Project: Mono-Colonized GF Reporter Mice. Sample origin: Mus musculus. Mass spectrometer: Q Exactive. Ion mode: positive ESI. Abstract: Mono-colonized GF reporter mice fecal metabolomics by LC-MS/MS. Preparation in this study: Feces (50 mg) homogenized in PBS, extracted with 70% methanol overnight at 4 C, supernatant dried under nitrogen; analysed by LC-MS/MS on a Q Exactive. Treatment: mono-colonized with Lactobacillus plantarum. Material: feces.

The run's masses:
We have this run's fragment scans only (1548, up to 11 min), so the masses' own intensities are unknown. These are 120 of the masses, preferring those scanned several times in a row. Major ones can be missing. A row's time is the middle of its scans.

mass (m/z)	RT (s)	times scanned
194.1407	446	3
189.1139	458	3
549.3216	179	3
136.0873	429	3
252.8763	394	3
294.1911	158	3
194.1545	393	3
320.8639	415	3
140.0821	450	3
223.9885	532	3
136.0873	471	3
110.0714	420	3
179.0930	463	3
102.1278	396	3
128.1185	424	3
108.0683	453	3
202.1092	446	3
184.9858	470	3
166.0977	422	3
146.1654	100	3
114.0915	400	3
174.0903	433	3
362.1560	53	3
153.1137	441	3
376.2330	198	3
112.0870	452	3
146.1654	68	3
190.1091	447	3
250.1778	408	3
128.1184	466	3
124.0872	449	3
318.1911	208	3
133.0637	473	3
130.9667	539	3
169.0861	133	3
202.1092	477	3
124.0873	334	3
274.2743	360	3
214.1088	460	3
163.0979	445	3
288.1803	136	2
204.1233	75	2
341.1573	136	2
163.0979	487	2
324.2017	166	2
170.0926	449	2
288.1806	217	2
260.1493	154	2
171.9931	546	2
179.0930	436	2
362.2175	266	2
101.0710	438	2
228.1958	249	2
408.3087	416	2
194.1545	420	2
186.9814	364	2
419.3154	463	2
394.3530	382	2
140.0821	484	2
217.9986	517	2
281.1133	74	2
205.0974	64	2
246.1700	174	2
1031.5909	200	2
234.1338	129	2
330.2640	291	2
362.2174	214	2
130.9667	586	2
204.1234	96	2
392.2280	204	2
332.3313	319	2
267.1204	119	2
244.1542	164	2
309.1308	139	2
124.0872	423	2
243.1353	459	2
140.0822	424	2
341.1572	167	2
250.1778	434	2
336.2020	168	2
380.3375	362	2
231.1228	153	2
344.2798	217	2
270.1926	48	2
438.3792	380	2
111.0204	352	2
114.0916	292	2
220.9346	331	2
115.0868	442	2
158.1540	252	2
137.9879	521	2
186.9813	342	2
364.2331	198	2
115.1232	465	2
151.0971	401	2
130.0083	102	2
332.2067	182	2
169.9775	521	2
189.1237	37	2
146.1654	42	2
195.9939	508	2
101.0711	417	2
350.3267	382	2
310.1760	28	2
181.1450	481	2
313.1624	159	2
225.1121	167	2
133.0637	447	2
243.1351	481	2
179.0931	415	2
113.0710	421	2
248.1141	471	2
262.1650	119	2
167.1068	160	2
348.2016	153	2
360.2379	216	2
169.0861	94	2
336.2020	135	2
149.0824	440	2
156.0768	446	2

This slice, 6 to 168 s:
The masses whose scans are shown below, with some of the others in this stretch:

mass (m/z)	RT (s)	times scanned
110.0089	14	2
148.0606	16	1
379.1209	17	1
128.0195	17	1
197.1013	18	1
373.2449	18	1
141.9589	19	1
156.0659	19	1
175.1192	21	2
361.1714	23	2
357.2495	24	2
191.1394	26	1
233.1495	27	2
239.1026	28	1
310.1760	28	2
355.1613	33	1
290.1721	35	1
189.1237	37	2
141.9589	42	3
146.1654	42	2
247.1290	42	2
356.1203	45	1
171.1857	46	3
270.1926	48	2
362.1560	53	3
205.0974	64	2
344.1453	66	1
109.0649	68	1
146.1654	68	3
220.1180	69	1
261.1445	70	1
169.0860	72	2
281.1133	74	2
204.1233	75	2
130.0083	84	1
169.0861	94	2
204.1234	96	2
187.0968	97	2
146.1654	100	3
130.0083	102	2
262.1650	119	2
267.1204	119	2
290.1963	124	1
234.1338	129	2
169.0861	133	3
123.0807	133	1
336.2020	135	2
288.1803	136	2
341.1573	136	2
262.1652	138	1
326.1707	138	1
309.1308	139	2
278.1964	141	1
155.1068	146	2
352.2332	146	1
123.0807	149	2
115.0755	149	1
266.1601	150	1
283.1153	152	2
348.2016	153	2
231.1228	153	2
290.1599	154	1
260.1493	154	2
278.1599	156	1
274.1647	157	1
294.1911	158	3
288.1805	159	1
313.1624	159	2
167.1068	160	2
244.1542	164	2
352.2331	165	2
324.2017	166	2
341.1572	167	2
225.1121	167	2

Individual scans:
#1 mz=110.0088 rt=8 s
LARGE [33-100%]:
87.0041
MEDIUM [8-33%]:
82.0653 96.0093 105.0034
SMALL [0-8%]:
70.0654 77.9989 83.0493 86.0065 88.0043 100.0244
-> Reads as magnesium adduct ion (MgC3H4NO2+). Estimated probability 0.94.

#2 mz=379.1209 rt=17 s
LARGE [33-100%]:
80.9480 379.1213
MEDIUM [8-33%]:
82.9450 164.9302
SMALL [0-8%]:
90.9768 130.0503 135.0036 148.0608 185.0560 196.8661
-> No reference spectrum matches. Formula: undetermined. Small ions: 148.0608 C5H10NO4+, 130.0503 C5H8NO3+.

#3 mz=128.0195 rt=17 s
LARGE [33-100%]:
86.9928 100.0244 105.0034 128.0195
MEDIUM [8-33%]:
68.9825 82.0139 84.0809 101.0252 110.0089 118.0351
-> Reads as magnesium adduct ion (MgC3H6NO3+). Estimated probability 0.73.

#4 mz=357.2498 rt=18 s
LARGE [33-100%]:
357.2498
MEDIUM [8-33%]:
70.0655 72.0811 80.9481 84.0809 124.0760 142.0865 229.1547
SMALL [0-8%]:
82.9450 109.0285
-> Ion formula probably C17H33N4O4+. A better scan would help confirm this. Estimated probability 0.75.
Candidates for C17H32N4O4 [M+H]+, with the chance of each:
  Leu-Lys-Pro, CC(C)CC(N)C(=O)NC(CCCCN)C(=O)N1CCCC1C(=O)O 0.03
  Pro-Lys-Ile, CCC(C)C(NC(=O)C(CCCCN)NC(=O)C1CCCN1)C(=O)O 0.03
  Lys-Pro-Ile, CCC(C)C(NC(=O)C1CCCN1C(=O)C(N)CCCCN)C(=O)O 0.03
  Lys-Ile-Pro, CCC(C)C(NC(=O)C(N)CCCCN)C(=O)N1CCCC1C(=O)O 0.03
  something else 0.88
Fragment ions:
  m/z 70.0655 C4H8N+
  m/z 72.0811 C4H10N+
  m/z 84.0809 C5H10N+
  m/z 109.0285 C6H5O2+
  m/z 124.0760 C7H10NO+
  m/z 142.0865 C7H12NO2+
  m/z 229.1547 C11H21N2O3+ (C6H12N2O lost)
  m/z 357.2498 precursor

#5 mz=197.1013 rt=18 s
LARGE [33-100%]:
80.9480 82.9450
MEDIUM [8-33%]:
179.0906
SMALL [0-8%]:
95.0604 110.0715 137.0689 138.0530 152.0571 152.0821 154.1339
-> Ion formula probably C6H14N4NaO2+. Much of the strong signal is not assigned to this ion.

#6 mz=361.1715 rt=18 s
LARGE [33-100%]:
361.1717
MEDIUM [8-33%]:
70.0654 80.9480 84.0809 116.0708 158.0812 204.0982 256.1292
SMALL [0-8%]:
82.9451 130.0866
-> C14H25N4O7+; most likely C14H24N4O7 as [M+H]+. No structure assigned. Estimated probability 0.71.
Candidates for C14H24N4O7 [M+H]+, with the chance of each:
  CC(=O)NC(CCCN=C1NC(=O)C(CC(O)C(O)CO)N1)C(=O)O (in silico) 0.16
  something else 0.84
Fragment ions:
  m/z 70.0654 C4H8N+
  m/z 84.0809 C5H10N+
  m/z 116.0708 C5H10NO2+
  m/z 130.0866 C6H12NO2+
  m/z 158.0812 C7H12NO3+
  m/z 204.0982 C7H14N3O4+ (C7H11NO3 lost)
  m/z 256.1292 C11H18N3O4+ (C3H7NO3 lost)
  m/z 361.1717 precursor

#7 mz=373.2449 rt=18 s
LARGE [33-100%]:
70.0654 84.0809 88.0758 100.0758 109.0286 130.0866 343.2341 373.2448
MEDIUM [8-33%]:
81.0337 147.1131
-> Ion formula probably C17H33N4O5+. Estimated probability 0.88.
Fragment ions:
  m/z 70.0654 C4H8N+
  m/z 81.0337 C5H5O+
  m/z 84.0809 C5H10N+
  m/z 88.0758 C4H10NO+
  m/z 100.0758 C5H10NO+
  m/z 109.0286 C6H5O2+
  m/z 130.0866 C6H12NO2+
  m/z 147.1131 C6H15N2O2+
  m/z 343.2341 C16H31N4O4+ (CH2O lost)
  m/z 373.2448 precursor

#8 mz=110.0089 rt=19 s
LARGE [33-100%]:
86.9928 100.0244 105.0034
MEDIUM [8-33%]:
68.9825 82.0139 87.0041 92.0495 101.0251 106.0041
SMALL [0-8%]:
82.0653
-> Reads as magnesium adduct ion (MgC3H4NO2+). Estimated probability 0.96.

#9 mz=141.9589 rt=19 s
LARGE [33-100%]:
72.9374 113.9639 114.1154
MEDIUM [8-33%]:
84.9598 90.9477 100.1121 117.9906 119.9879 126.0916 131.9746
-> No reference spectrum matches. Formula: undetermined. Mass differences fit CO to 113.9639.

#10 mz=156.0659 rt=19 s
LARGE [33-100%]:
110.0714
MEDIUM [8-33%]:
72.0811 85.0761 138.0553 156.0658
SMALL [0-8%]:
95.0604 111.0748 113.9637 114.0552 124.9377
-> Ion formula probably C7H10NO3+. May be an in-source fragment.

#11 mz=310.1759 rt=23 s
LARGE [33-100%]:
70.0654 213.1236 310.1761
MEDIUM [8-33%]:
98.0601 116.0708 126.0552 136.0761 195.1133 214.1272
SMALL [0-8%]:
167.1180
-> [M+H]+ of C15H23N3O4; probably Pro-Pro-Pro, O=C(O)C1CCCN1C(=O)C1CCCN1C(=O)C1CCCN1 or a near isomer. Estimated probability 0.78. Class: Polypeptides.
Fragment ions:
  m/z 70.0654 C4H8N+
  m/z 98.0601 C5H8NO+
  m/z 116.0708 C5H10NO2+ (C10H14N2O2 lost)
  m/z 126.0552 C6H8NO2+ (C9H16N2O2 lost)
  m/z 136.0761 C8H10NO+ (C7H14N2O3 lost)
  m/z 167.1180 C9H15N2O+ (C6H9NO3 lost)
  m/z 195.1133 C10H15N2O2+ (C5H9NO2 lost)
  m/z 213.1236 C10H17N2O3+ (C5H7NO lost)
  m/z 310.1761 precursor

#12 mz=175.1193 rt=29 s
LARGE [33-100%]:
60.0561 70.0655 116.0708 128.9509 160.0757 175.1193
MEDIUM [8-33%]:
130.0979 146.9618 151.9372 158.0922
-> [M+H]+ of C6H14N4O2, probably Arginine, NC(N)=NCCCC(N)C(=O)O. Estimated probability 0.79. Class: Carboxylic acids and derivatives.
Candidates for C6H14N4O2 [M+H]+, with the chance of each:
  Arginine, NC(N)=NCCCC(N)C(=O)O 0.79
  something else 0.21
Fragment ions:
  m/z 70.0655 C4H8N+ (C2H7N3O2 lost)
  m/z 116.0708 C5H10NO2+ (piece *CCCC(N)C(=O)O)
  m/z 130.0979 C5H12N3O+ (CH3NO lost)
  m/z 158.0922 C6H12N3O2+ (NH3 lost)
  m/z 175.1193 precursor

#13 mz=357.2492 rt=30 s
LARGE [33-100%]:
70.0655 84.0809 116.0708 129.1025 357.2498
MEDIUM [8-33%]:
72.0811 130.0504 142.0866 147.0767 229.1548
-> Ion formula probably C17H33N4O4+. A better scan would help confirm this. Estimated probability 0.71.
Candidates for C17H32N4O4 [M+H]+, with the chance of each:
  Lys-Leu-Pro, CC(C)CC(NC(=O)C(N)CCCCN)C(=O)N1CCCC1C(=O)O 0.09
  Lys-Ile-Pro, CCC(C)C(NC(=O)C(N)CCCCN)C(=O)N1CCCC1C(=O)O 0.06
  Ile-Lys-Pro, CCC(C)C(N)C(=O)NC(CCCCN)C(=O)N1CCCC1C(=O)O 0.04
  Leu-Lys-Pro, CC(C)CC(N)C(=O)NC(CCCCN)C(=O)N1CCCC1C(=O)O 0.04
  something else 0.77
Fragment ions:
  m/z 70.0655 C4H8N+
  m/z 72.0811 C4H10N+
  m/z 84.0809 C5H10N+
  m/z 116.0708 C5H10NO2+
  m/z 129.1025 C6H13N2O+
  m/z 130.0504 C5H8NO3+
  m/z 142.0866 C7H12NO2+
  m/z 147.0767 C5H11N2O3+
  m/z 229.1548 C11H21N2O3+ (C6H12N2O lost)
  m/z 357.2498 precursor

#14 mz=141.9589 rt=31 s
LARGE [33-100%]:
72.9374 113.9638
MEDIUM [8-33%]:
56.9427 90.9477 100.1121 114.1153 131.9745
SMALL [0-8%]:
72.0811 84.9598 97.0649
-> Reads as inorganic or metal-containing ion. Estimated probability 0.80.

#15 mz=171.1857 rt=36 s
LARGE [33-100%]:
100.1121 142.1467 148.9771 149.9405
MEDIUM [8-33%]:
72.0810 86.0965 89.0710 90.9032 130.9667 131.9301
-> C10H23N2+; most likely C10H22N2 as [M+H]+. No structure assigned.

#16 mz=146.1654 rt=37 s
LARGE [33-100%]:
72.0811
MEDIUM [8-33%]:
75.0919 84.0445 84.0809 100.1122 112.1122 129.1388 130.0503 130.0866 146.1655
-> [M+H]+ of C7H19N3, probably spermidine, NCCCCNCCCN. Estimated probability 0.74. Class: Organonitrogen compounds.
Candidates for C7H19N3 [M+H]+, with the chance of each:
  spermidine, NCCCCNCCCN 0.74
  something else 0.26
Fragment ions:
  m/z 72.0811 C4H10N+ (piece *CCCCN)
  m/z 75.0919 C3H11N2+ (C4H9N lost)
  m/z 100.1122 C6H14N+ (CH6N2 lost)
  m/z 129.1388 C7H17N2+ (NH3 lost)
  m/z 146.1655 precursor

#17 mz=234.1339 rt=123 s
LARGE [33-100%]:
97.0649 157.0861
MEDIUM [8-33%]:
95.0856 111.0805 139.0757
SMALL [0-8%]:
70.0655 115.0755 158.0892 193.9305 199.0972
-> C10H20NO5+; most likely C10H16O5 as [M+NH4]+. No structure assigned. Estimated probability 0.94. Class: Lactones.
Fragment ions:
  m/z 95.0856 C7H11+ (C3H9NO5 lost)
  m/z 97.0649 C6H9O+ (C4H11NO4 lost)
  m/z 111.0805 C7H11O+ (C3H9NO4 lost)
  m/z 115.0755 C6H11O2+ (C4H9NO3 lost)
  m/z 139.0757 C8H11O2+
  m/z 157.0861 C8H13O3+ (C2H7NO2 lost)
  m/z 199.0972 C10H15O4+ (H2O + NH3 lost)

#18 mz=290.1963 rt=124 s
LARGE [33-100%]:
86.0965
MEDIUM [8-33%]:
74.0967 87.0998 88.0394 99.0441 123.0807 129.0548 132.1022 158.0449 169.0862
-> Composition C14H28NO5+; not identified further. Estimated probability 0.90. Class: Carboxylic acids and derivatives.
Fragment ions:
  m/z 74.0967 C4H12N+
  m/z 86.0965 C5H12N+
  m/z 88.0394 C3H6NO2+
  m/z 99.0441 C5H7O2+ (C9H21NO3 lost)
  m/z 123.0807 C8H11O+
  m/z 129.0548 C6H9O3+ (C8H19NO2 lost)
  m/z 132.1022 C6H14NO2+ (C8H14O3 lost)
  m/z 158.0449 C6H8NO4+

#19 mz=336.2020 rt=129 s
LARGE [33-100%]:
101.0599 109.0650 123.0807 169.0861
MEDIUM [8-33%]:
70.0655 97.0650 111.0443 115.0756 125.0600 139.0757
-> C15H30NO7+; most likely C15H26O7 as [M+NH4]+. No structure assigned. Estimated probability 0.97.
Fragment ions:
  m/z 97.0650 C6H9O+
  m/z 101.0599 C5H9O2+
  m/z 109.0650 C7H9O+
  m/z 111.0443 C6H7O2+
  m/z 115.0756 C6H11O2+
  m/z 123.0807 C8H11O+
  m/z 125.0600 C7H9O2+
  m/z 139.0757 C8H11O2+
  m/z 169.0861 C9H13O3+

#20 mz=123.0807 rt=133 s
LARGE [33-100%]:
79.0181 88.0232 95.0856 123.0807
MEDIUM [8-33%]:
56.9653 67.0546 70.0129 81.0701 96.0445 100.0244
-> C8H11O+; most likely C8H10O as [M+H]+. No structure assigned. Estimated probability 0.94.
Fragment ions:
  m/z 67.0546 C5H7+ (C3H4O lost)
  m/z 79.0181 C5H3O+ (C3H8 lost)
  m/z 81.0701 C6H9+ (C2H2O lost)
  m/z 95.0856 C7H11+ (CO lost)
  m/z 123.0807 precursor

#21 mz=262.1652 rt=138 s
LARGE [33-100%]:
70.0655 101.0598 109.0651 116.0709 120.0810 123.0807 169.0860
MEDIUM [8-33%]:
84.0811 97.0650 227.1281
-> Composition C12H24NO5+; not identified further. Estimated probability 1.00.
Fragment ions:
  m/z 97.0650 C6H9O+ (C6H15NO4 lost)
  m/z 101.0598 C5H9O2+ (C7H15NO3 lost)
  m/z 109.0651 C7H9O+
  m/z 123.0807 C8H11O+
  m/z 169.0860 C9H13O3+
  m/z 227.1281 C12H19O4+ (H2O + NH3 lost)

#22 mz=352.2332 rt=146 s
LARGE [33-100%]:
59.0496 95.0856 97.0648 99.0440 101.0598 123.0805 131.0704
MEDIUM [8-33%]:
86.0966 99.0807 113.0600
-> Composition C16H34NO7+; not identified further. Estimated probability 0.96. Class: Organooxygen compounds.
Fragment ions:
  m/z 59.0496 C3H7O+
  m/z 95.0856 C7H11+
  m/z 97.0648 C6H9O+
  m/z 99.0440 C5H7O2+
  m/z 99.0807 C6H11O+
  m/z 101.0598 C5H9O2+
  m/z 113.0600 C6H9O2+
  m/z 123.0805 C8H11O+
  m/z 131.0704 C6H11O3+

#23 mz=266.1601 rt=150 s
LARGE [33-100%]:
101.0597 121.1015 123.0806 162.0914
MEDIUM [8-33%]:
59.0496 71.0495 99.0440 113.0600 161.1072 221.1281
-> Composition C11H24NO6+; not identified further. Estimated probability 0.93.
Fragment ions:
  m/z 59.0496 C3H7O+
  m/z 71.0495 C4H7O+ (C7H17NO5 lost)
  m/z 99.0440 C5H7O2+
  m/z 101.0597 C5H9O2+ (C6H15NO4 lost)
  m/z 113.0600 C6H9O2+
  m/z 121.1015 C9H13+
  m/z 123.0806 C8H11O+
  m/z 162.0914 C10H12NO+

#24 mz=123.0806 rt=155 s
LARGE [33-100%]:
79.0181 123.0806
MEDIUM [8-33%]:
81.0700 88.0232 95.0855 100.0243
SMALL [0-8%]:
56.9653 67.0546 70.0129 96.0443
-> C8H11O+; most likely C8H10O as [M+H]+. No structure assigned. Estimated probability 0.97.
Fragment ions:
  m/z 67.0546 C5H7+ (C3H4O lost)
  m/z 79.0181 C5H3O+ (C3H8 lost)
  m/z 81.0700 C6H9+ (C2H2O lost)
  m/z 95.0855 C7H11+ (CO lost)
  m/z 123.0806 precursor

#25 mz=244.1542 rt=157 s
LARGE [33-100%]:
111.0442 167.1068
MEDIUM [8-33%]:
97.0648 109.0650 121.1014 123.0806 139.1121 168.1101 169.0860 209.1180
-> Composition C12H22NO4+; not identified further. Estimated probability 1.00.
Fragment ions:
  m/z 97.0648 C6H9O+ (C6H13NO3 lost)
  m/z 109.0650 C7H9O+ (C5H13NO3 lost)
  m/z 111.0442 C6H7O2+ (C6H15NO2 lost)
  m/z 121.1014 C9H13+ (C3H9NO4 lost)
  m/z 123.0806 C8H11O+ (C4H11NO3 lost)
  m/z 139.1121 C9H15O+ (C3H7NO3 lost)
  m/z 167.1068 C10H15O2+ (C2H7NO2 lost)
  m/z 169.0860 C9H13O3+ (C3H9NO lost)
  m/z 209.1180 C12H17O3+ (H2O + NH3 lost)

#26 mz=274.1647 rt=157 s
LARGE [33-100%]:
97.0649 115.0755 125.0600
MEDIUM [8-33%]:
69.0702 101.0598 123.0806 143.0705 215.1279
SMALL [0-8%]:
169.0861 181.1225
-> Composition C13H24NO5+; not identified further. Estimated probability 0.98.
Fragment ions:
  m/z 69.0702 C5H9+
  m/z 97.0649 C6H9O+ (C7H15NO4 lost)
  m/z 101.0598 C5H9O2+ (C8H15NO3 lost)
  m/z 115.0755 C6H11O2+ (C7H13NO3 lost)
  m/z 123.0806 C8H11O+ (C5H13NO4 lost)
  m/z 125.0600 C7H9O2+ (C6H15NO3 lost)
  m/z 143.0705 C7H11O3+ (C6H13NO2 lost)
  m/z 169.0861 C9H13O3+ (C4H11NO2 lost)
  m/z 181.1225 C11H17O2+ (C2H7NO3 lost)
  m/z 215.1279 C11H19O4+ (C2H5NO lost)

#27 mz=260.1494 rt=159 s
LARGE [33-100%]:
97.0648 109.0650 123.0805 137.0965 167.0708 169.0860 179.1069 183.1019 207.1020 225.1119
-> Composition C12H22NO5+; not identified further. Estimated probability 1.00.
Fragment ions:
  m/z 97.0648 C6H9O+ (C6H13NO4 lost)
  m/z 109.0650 C7H9O+ (C5H13NO4 lost)
  m/z 123.0805 C8H11O+ (C4H11NO4 lost)
  m/z 137.0965 C9H13O+ (C3H9NO4 lost)
  m/z 167.0708 C9H11O3+
  m/z 169.0860 C9H13O3+ (C3H9NO2 lost)
  m/z 179.1069 C11H15O2+
  m/z 183.1019 C10H15O3+ (C2H7NO2 lost)
  m/z 207.1020 C12H15O3+ (2 H2O + NH3 lost)
  m/z 225.1119 C12H17O4+ (H2O + NH3 lost)

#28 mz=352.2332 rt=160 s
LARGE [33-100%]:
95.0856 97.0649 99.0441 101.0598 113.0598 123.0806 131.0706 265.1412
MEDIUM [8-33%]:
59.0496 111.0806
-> Composition C16H34NO7+; not identified further. Estimated probability 0.96. Class: Organooxygen compounds.
Fragment ions:
  m/z 59.0496 C3H7O+
  m/z 95.0856 C7H11+
  m/z 97.0649 C6H9O+
  m/z 99.0441 C5H7O2+
  m/z 101.0598 C5H9O2+
  m/z 111.0806 C7H11O+
  m/z 113.0598 C6H9O2+
  m/z 123.0806 C8H11O+
  m/z 131.0706 C6H11O3+

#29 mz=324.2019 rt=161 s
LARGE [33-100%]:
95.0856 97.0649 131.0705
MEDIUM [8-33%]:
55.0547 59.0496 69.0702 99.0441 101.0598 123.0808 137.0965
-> C14H30NO7+; most likely C14H26O7 as [M+NH4]+. No structure assigned. Estimated probability 0.91.
Fragment ions:
  m/z 55.0547 C4H7+
  m/z 59.0496 C3H7O+
  m/z 69.0702 C5H9+
  m/z 95.0856 C7H11+
  m/z 97.0649 C6H9O+
  m/z 99.0441 C5H7O2+
  m/z 101.0598 C5H9O2+
  m/z 123.0808 C8H11O+
  m/z 131.0705 C6H11O3+ (C8H19NO4 lost)
  m/z 137.0965 C9H13O+

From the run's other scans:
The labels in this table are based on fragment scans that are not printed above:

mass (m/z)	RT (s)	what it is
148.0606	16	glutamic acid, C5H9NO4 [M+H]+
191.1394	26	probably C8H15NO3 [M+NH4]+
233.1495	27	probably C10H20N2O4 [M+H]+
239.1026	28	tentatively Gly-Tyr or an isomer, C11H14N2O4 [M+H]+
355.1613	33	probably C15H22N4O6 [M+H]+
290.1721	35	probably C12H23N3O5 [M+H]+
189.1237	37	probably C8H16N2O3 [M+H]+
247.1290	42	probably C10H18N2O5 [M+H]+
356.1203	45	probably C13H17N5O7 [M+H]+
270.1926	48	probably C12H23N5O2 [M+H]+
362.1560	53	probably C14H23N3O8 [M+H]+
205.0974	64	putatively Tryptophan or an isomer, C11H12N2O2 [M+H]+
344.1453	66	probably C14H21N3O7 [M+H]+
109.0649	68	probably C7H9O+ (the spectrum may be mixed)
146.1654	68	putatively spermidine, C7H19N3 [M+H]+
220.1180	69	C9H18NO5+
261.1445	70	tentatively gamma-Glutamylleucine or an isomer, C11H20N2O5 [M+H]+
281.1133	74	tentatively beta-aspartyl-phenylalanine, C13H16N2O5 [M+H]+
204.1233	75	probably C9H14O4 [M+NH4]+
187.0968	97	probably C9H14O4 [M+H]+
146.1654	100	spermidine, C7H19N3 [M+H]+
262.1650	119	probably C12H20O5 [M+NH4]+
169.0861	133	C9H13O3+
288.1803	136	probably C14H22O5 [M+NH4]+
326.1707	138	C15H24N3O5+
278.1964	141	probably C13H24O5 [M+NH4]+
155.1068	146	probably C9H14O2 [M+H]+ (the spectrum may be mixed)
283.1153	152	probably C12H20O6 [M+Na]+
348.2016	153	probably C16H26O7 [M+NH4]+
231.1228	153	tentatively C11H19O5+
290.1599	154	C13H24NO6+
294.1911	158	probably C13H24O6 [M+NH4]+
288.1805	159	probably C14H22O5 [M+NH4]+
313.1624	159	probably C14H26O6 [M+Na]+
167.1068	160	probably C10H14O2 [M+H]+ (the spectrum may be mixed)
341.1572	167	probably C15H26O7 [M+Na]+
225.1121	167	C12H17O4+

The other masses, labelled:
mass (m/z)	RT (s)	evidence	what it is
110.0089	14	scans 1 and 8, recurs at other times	probably a magnesium adduct ion (perhaps background, or a peak's tail)
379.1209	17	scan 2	no label
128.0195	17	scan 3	probably a magnesium adduct ion
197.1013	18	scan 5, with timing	probably [M+Na]+ of the molecule that gives 175.1192 (likely Arginine)
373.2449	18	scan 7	tentatively C17H33N4O5+
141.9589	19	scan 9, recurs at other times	no label (perhaps background, or a peak's tail)
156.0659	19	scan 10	tentatively C7H10NO3+
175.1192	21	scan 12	likely Arginine, C6H14N4O2 [M+H]+
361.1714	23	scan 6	probably C14H24N4O7 [M+H]+
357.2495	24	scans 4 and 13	tentatively C17H33N4O4+
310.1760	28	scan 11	likely Pro-Pro-Pro or an isomer, C15H23N3O4 [M+H]+
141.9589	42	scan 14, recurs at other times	probably an inorganic or metal-containing ion (perhaps background, or a peak's tail)
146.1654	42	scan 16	likely spermidine, C7H19N3 [M+H]+
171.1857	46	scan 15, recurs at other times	probably C10H22N2 [M+H]+ (perhaps background, or a peak's tail)
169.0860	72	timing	probably [M+H-H2O]+ of the molecule that gives 204.1233 (C9H14O4)
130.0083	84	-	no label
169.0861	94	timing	probably [M+H-H2O]+ of the molecule that gives 187.0968 (C9H14O4)
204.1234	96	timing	probably [M+NH4]+ of the molecule that gives 187.0968 (C9H14O4)
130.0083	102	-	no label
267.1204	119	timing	probably [M+Na]+ of the molecule that gives 262.1650 (C12H20O5)
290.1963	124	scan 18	C14H28NO5+
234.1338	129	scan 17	probably C10H16O5 [M+NH4]+
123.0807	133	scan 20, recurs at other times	probably C8H10O [M+H]+ (perhaps background, or a peak's tail)
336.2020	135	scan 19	probably C15H26O7 [M+NH4]+
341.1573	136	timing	probably [M+Na]+ of the molecule that gives 336.2020 (C15H26O7)
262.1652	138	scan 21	C12H24NO5+
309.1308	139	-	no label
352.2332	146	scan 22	C16H34NO7+
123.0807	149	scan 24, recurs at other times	probably C8H10O [M+H]+ (perhaps background, or a peak's tail)
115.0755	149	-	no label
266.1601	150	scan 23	C11H24NO6+
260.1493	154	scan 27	C12H22NO5+
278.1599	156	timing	probably [M+NH4]+ of the molecule that gives 283.1153 (C12H20O6)
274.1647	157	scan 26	C13H24NO5+
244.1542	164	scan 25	C12H22NO4+
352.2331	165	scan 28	C16H34NO7+
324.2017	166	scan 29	probably C14H26O7 [M+NH4]+

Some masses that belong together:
- At 21 s, 2 masses probably come from one molecule, likely Arginine (C6H14N4O2): 175.1192 [M+H]+ and 197.1013 [M+Na]+.
- At 75 s, 2 masses probably come from one molecule, C9H14O4: 204.1233 [M+NH4]+ and 169.0860 [M+H-H2O]+.
- At 97 s, 3 masses probably come from one molecule, C9H14O4: 187.0968 [M+H]+, 204.1234 [M+NH4]+ and 169.0861 [M+H-H2O]+.
- At 119 s, 2 masses probably come from one molecule, C12H20O5: 262.1650 [M+NH4]+ and 267.1204 [M+Na]+.
- At 135 s, 2 masses probably come from one molecule, C15H26O7: 336.2020 [M+NH4]+ and 341.1573 [M+Na]+.
- At 152 s, 2 masses probably come from one molecule, C12H20O6: 283.1153 [M+Na]+ and 278.1599 [M+NH4]+.